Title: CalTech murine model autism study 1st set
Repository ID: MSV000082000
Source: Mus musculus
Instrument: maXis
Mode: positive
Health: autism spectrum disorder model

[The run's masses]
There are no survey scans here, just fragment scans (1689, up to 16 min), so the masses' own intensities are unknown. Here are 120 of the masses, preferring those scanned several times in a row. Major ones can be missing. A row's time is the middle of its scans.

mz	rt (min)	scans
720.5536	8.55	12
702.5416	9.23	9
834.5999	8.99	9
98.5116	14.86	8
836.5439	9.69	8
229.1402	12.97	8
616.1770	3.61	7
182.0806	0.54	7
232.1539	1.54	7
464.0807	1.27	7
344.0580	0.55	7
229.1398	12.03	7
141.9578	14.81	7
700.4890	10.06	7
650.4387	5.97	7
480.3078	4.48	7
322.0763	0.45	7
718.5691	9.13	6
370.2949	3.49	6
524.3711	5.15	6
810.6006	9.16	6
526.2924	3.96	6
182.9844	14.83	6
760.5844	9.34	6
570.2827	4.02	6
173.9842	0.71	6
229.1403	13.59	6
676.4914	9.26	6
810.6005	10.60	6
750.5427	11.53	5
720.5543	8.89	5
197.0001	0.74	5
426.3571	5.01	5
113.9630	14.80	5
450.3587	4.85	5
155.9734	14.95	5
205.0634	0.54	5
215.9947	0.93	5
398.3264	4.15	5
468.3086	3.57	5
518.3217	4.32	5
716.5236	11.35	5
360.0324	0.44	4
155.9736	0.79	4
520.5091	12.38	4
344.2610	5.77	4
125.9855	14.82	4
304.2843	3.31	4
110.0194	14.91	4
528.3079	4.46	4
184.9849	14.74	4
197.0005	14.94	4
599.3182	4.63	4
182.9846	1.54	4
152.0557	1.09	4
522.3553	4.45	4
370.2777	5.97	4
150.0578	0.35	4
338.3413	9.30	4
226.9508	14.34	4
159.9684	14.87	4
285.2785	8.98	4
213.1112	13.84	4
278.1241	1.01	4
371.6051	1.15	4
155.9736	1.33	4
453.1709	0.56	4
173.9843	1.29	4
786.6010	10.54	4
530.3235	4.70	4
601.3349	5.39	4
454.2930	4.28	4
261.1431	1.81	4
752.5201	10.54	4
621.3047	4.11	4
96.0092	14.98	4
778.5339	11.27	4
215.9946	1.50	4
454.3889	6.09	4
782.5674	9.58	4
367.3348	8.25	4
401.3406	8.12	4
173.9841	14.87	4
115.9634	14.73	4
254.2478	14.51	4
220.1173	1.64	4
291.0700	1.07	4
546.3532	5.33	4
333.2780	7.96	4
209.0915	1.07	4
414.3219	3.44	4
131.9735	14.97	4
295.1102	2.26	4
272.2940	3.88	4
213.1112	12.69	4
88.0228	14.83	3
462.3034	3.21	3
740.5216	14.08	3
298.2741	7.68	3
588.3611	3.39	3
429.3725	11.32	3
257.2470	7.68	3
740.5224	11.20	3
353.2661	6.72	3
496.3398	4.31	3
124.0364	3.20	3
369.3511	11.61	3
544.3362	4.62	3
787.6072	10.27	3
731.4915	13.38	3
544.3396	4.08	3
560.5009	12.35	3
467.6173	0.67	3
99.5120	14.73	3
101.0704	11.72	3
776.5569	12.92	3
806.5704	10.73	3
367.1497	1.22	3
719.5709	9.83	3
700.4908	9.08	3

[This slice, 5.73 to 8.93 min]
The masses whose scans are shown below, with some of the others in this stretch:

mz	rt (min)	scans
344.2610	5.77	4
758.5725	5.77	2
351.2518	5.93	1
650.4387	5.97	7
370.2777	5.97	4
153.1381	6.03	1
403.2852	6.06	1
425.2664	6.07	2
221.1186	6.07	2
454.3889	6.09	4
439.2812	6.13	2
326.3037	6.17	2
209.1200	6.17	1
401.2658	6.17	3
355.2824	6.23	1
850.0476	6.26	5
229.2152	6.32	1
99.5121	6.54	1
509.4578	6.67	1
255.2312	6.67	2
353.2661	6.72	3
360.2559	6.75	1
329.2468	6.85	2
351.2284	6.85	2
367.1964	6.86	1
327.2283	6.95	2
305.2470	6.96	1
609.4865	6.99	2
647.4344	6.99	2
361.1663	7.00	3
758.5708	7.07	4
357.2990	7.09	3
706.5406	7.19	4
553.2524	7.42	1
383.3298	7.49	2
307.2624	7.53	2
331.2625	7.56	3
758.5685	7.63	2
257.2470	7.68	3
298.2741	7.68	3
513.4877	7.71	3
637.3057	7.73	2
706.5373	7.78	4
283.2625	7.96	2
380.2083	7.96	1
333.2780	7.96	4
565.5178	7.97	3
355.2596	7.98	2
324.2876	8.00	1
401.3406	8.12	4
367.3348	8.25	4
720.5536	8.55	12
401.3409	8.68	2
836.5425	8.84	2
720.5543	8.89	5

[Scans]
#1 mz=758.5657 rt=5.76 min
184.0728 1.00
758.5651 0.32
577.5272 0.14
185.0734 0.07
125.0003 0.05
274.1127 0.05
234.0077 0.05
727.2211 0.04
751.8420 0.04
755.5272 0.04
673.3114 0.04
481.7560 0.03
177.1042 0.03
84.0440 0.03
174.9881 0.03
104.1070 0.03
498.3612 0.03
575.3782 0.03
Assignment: Ion C42H81NO8P+, likely [M+H]+ of C42H80NO8P; structure open. Confidence 0.74. Class: Glycerophospholipids.
Assigned peaks:
125.0003: C2H6O4P+
184.0728: C5H15NO4P+
758.5651: C42H81NO8P+ (precursor)

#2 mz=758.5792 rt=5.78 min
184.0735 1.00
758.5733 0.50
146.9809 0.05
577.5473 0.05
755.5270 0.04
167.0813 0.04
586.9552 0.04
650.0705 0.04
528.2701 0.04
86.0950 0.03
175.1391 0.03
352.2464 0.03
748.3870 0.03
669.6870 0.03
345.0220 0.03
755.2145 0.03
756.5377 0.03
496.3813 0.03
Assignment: Tentatively the lipid SM 36:4;O3 (C41H77N2O7P, [M+NH4]+). Confidence 0.58.
Assigned peaks:
184.0735: C5H15NO4P+
758.5733: C41H81N3O7P+ (precursor)

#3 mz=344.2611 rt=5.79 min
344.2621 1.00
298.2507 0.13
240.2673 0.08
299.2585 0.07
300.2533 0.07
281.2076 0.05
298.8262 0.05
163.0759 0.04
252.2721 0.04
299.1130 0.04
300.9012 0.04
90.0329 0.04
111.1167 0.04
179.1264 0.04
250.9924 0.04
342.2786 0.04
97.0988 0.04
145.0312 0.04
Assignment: Fragments with one fitting formula: 111.1167 C8H15+, 90.0329 C6H4N+.

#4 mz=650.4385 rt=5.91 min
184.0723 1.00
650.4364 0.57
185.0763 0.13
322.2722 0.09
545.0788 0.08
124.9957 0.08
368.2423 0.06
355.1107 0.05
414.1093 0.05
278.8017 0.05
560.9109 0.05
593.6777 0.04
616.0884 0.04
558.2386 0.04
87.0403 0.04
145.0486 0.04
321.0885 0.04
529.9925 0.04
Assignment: Likely the lipid PC 25:1;O (C33H64NO9P, [M+H]+). Confidence 0.74.
Assigned peaks:
184.0723: C5H15NO4P+
322.2722: C20H36NO2+
368.2423: C20H34NO5+
650.4364: C33H65NO9P+ (precursor)

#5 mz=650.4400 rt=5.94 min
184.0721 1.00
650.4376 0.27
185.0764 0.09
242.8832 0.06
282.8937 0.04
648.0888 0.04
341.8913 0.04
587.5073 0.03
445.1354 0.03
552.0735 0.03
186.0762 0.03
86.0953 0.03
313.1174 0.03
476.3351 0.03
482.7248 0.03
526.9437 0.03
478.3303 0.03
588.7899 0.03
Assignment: Tentatively the lipid PC 25:1;O (C33H64NO9P, [M+H]+). A better scan would help confirm this. Confidence 0.69.
Assigned peaks:
184.0721: C5H15NO4P+
650.4376: C33H65NO9P+ (precursor)

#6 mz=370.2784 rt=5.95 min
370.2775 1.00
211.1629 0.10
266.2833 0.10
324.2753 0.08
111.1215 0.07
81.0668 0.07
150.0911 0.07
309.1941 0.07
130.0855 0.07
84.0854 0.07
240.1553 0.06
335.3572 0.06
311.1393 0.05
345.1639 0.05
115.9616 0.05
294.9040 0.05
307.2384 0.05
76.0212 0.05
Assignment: Fragments with one fitting formula: 150.0911 C9H12NO+.

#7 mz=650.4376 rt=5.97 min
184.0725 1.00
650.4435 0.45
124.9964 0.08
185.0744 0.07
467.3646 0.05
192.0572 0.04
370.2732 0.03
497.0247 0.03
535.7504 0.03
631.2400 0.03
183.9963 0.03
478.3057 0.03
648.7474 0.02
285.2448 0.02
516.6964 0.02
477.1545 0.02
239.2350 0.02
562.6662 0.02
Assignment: Tentatively the lipid PC 25:1;O (C33H64NO9P, [M+H]+). A better scan would help confirm this. Confidence 0.69.
Assigned peaks:
184.0725: C5H15NO4P+
467.3646: C28H52O3P+ loss of C5H13NO6
650.4435: C33H65NO9P+ (precursor)

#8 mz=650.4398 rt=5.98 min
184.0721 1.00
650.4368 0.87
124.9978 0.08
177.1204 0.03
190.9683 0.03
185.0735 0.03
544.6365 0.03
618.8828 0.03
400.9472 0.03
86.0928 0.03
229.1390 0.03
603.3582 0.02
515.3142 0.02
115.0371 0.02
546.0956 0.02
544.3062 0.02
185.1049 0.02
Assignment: Tentatively the lipid PC 25:1;O (C33H64NO9P, [M+H]+). A better scan would help confirm this. Confidence 0.69.
Assigned peaks:
184.0721: C5H15NO4P+
650.4368: C33H65NO9P+ (precursor)

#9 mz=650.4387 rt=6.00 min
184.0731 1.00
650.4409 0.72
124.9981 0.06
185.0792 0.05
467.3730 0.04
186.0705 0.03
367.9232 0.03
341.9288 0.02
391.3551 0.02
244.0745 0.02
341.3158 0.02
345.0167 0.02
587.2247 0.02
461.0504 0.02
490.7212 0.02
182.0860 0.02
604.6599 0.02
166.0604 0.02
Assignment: Tentatively the lipid PC 25:1;O (C33H64NO9P, [M+H]+). A better scan would help confirm this. Confidence 0.69.
Assigned peaks:
184.0731: C5H15NO4P+
650.4409: C33H65NO9P+ (precursor)

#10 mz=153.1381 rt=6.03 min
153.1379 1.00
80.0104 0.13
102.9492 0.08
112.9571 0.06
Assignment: Ion formula probably C9H17N2+. A better scan would help confirm this.

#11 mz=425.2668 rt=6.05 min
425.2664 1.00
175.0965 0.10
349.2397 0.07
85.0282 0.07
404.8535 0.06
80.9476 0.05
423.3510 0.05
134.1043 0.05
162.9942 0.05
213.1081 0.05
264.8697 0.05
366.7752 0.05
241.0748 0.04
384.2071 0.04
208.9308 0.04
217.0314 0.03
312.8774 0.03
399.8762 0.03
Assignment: Ion formula probably C25H38NaO4+. Another ion of the same compound would help confirm this.

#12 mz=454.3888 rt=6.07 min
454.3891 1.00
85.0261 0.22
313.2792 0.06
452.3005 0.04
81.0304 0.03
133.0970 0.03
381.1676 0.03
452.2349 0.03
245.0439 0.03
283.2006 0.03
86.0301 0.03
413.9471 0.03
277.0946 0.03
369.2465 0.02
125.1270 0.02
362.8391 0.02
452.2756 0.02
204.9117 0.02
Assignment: Ion formula probably C27H52NO4+. A better scan would help confirm this.

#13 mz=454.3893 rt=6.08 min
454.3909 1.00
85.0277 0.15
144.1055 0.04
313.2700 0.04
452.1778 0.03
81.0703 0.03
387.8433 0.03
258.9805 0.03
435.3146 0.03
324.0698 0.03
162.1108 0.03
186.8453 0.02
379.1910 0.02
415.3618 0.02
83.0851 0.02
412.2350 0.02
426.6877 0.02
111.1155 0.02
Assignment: Fragments with one fitting formula: 85.0277 C4H5O2+, 83.0851 C6H11+, 81.0703 C6H9+.

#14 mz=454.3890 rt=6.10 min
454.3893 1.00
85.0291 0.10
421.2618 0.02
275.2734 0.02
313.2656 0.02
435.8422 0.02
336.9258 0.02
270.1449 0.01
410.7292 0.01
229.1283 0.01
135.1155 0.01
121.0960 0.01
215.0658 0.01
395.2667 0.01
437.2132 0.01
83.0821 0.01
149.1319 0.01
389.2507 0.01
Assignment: Ion formula probably C27H52NO4+. A better scan would help confirm this.

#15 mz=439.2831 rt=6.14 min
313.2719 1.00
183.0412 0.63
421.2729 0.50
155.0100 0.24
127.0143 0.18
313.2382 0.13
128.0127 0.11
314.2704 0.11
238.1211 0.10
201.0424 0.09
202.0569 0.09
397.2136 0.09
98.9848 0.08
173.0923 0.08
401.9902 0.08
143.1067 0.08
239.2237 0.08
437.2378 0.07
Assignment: Tentatively CCCCCCCCCCCCCCCC(=O)OCC(O)COP(=O)(O)OCC or a related isomer (C21H43O7P, [M+H]+). A better scan would help confirm this. Confidence 0.64.
Assigned peaks:
98.9848: H4O4P+
127.0143: C2H8O4P+
143.1067: C8H15O2+
155.0100: C3H8O5P+
183.0412: C5H12O5P+
313.2719: C19H37O3+ loss of C2H7O4P

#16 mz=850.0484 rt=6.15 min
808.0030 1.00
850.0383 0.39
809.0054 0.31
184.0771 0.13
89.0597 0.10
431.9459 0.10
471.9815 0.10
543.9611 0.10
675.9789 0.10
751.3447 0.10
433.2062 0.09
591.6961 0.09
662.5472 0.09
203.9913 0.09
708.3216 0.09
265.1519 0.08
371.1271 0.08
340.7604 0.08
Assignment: Losses from the precursor: C3H6 to 808.0030. Fragments with one fitting formula: 89.0597 C4H9O2+.

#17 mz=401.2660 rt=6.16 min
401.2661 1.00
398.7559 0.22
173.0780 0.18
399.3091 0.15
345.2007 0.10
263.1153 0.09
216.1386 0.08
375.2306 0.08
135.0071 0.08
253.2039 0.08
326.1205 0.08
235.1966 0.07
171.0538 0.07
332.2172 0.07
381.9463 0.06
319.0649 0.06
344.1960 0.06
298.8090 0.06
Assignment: Ion formula probably C23H38NaO4+. Another ion of the same compound would help confirm this.

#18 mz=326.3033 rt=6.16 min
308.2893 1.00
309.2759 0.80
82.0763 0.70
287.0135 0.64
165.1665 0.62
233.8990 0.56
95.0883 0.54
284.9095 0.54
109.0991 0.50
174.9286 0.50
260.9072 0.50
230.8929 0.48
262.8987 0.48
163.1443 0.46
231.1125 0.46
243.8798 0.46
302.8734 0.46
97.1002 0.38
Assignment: Losses from the precursor: NH3 to 309.2759. Fragments with one fitting formula: 97.1002 C7H13+.

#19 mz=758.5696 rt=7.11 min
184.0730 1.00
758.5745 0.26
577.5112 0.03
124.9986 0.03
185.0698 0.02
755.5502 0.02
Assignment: [M+H]+ of PC 34:2, C42H80NO8P (rule-based lipid annotation).
Assigned peaks:
184.0730: C5H15NO4P+
758.5745: C42H81NO8P+ (precursor)

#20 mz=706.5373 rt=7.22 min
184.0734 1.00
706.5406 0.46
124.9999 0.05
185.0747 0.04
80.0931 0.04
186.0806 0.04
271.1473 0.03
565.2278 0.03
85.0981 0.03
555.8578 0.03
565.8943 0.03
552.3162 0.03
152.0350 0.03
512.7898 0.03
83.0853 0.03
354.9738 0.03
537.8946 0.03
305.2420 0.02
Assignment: Lipid: PC 30:0 (C38H76NO8P, [M+H]+). Sum composition; the individual chains are not resolved.
Assigned peaks:
124.9999: C2H6O4P+
184.0734: C5H15NO4P+
706.5406: C38H77NO8P+ (precursor)

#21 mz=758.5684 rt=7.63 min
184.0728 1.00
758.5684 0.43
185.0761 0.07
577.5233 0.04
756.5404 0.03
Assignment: Level 3: PC 34:2 | C42H80NO8P | [M+H]+.
Assigned peaks:
184.0728: C5H15NO4P+
758.5684: C42H81NO8P+ (precursor)

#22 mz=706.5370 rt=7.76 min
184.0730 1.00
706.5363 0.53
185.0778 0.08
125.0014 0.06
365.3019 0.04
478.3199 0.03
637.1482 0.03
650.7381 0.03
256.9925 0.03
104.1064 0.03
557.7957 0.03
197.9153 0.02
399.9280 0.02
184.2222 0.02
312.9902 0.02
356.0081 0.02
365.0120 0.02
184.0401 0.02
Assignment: PC 30:0, C38H76NO8P, [M+H]+; phosphatidylcholine by its class-specific fragments.
Assigned peaks:
184.0730: C5H15NO4P+
706.5363: C38H77NO8P+ (precursor)

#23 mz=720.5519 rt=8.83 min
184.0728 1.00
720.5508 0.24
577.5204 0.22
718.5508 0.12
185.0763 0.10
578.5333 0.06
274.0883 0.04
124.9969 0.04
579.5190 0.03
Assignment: Level 3: PC 31:0 | C39H78NO8P | [M+H]+. Sum composition; the individual chains are not resolved.
Assigned peaks:
184.0728: C5H15NO4P+
720.5508: C39H79NO8P+ (precursor)

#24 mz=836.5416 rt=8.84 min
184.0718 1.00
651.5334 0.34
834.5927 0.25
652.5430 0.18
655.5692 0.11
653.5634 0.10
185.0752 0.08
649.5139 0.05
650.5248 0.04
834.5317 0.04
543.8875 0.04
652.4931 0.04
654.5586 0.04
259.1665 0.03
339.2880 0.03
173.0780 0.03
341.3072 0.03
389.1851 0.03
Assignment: phosphatidylserine; PS 40:6; C46H78NO10P; [M+H]+. Only the total of carbons and double bonds is known.
Assigned peaks:
649.5139: C36H74O7P+ loss of C10H5NO3
650.5248: C39H73NO4P+ loss of C7H6O6
651.5334: C43H71O4+ loss of C3H8NO6P
652.5430: C39H75NO4P+ loss of C7H4O6

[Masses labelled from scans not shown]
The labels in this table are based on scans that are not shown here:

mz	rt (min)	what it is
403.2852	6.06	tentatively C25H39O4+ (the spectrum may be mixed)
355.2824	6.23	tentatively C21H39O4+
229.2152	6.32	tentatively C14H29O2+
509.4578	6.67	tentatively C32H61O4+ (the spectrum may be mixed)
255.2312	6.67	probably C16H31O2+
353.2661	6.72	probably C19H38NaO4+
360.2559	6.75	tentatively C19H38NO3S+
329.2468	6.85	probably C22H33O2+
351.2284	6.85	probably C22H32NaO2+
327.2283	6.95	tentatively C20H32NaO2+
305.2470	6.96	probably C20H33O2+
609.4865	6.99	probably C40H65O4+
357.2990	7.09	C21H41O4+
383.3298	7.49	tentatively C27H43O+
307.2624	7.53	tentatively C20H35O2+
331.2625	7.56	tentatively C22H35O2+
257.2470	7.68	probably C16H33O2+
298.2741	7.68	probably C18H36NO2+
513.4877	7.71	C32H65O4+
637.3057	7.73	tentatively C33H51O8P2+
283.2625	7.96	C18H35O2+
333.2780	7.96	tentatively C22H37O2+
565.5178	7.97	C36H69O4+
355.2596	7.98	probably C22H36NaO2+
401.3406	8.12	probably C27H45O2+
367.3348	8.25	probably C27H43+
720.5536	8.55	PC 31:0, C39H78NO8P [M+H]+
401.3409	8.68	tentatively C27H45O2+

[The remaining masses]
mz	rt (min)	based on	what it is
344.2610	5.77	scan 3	not assigned
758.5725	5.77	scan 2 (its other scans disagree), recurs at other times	tentatively SM 36:4;O3, C41H77N2O7P [M+NH4]+ (perhaps background, or a peak's tail)
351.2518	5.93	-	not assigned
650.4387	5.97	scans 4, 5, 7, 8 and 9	likely PC 25:1;O, C33H64NO9P [M+H]+
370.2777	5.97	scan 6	not assigned
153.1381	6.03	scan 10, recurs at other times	tentatively C9H17N2+ (perhaps background, or a peak's tail)
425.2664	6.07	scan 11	tentatively C25H38NaO4+
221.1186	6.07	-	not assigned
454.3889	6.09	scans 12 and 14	tentatively C27H52NO4+
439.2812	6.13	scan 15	tentatively CCCCCCCCCCCCCCCC(=O)OCC(O)COP(=O)(O)OCC or an isomer, C21H43O7P [M+H]+
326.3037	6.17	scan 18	not assigned
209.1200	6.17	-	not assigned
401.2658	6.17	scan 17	tentatively C23H38NaO4+
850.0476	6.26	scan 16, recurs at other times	not assigned (perhaps background, or a peak's tail)
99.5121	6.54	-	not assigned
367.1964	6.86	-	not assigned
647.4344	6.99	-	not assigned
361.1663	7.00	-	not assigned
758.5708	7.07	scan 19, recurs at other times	PC 34:2, C42H80NO8P [M+H]+ (perhaps background, or a peak's tail)
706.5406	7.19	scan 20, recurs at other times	PC 30:0, C38H76NO8P [M+H]+ (perhaps background, or a peak's tail)
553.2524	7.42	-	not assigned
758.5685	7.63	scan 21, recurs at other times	PC 34:2, C42H80NO8P [M+H]+ (perhaps background, or a peak's tail)
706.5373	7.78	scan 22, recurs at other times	PC 30:0, C38H76NO8P [M+H]+ (perhaps background, or a peak's tail)
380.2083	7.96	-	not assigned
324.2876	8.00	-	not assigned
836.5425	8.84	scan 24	PS 40:6, C46H78NO10P [M+H]+
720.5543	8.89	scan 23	PC 31:0, C39H78NO8P [M+H]+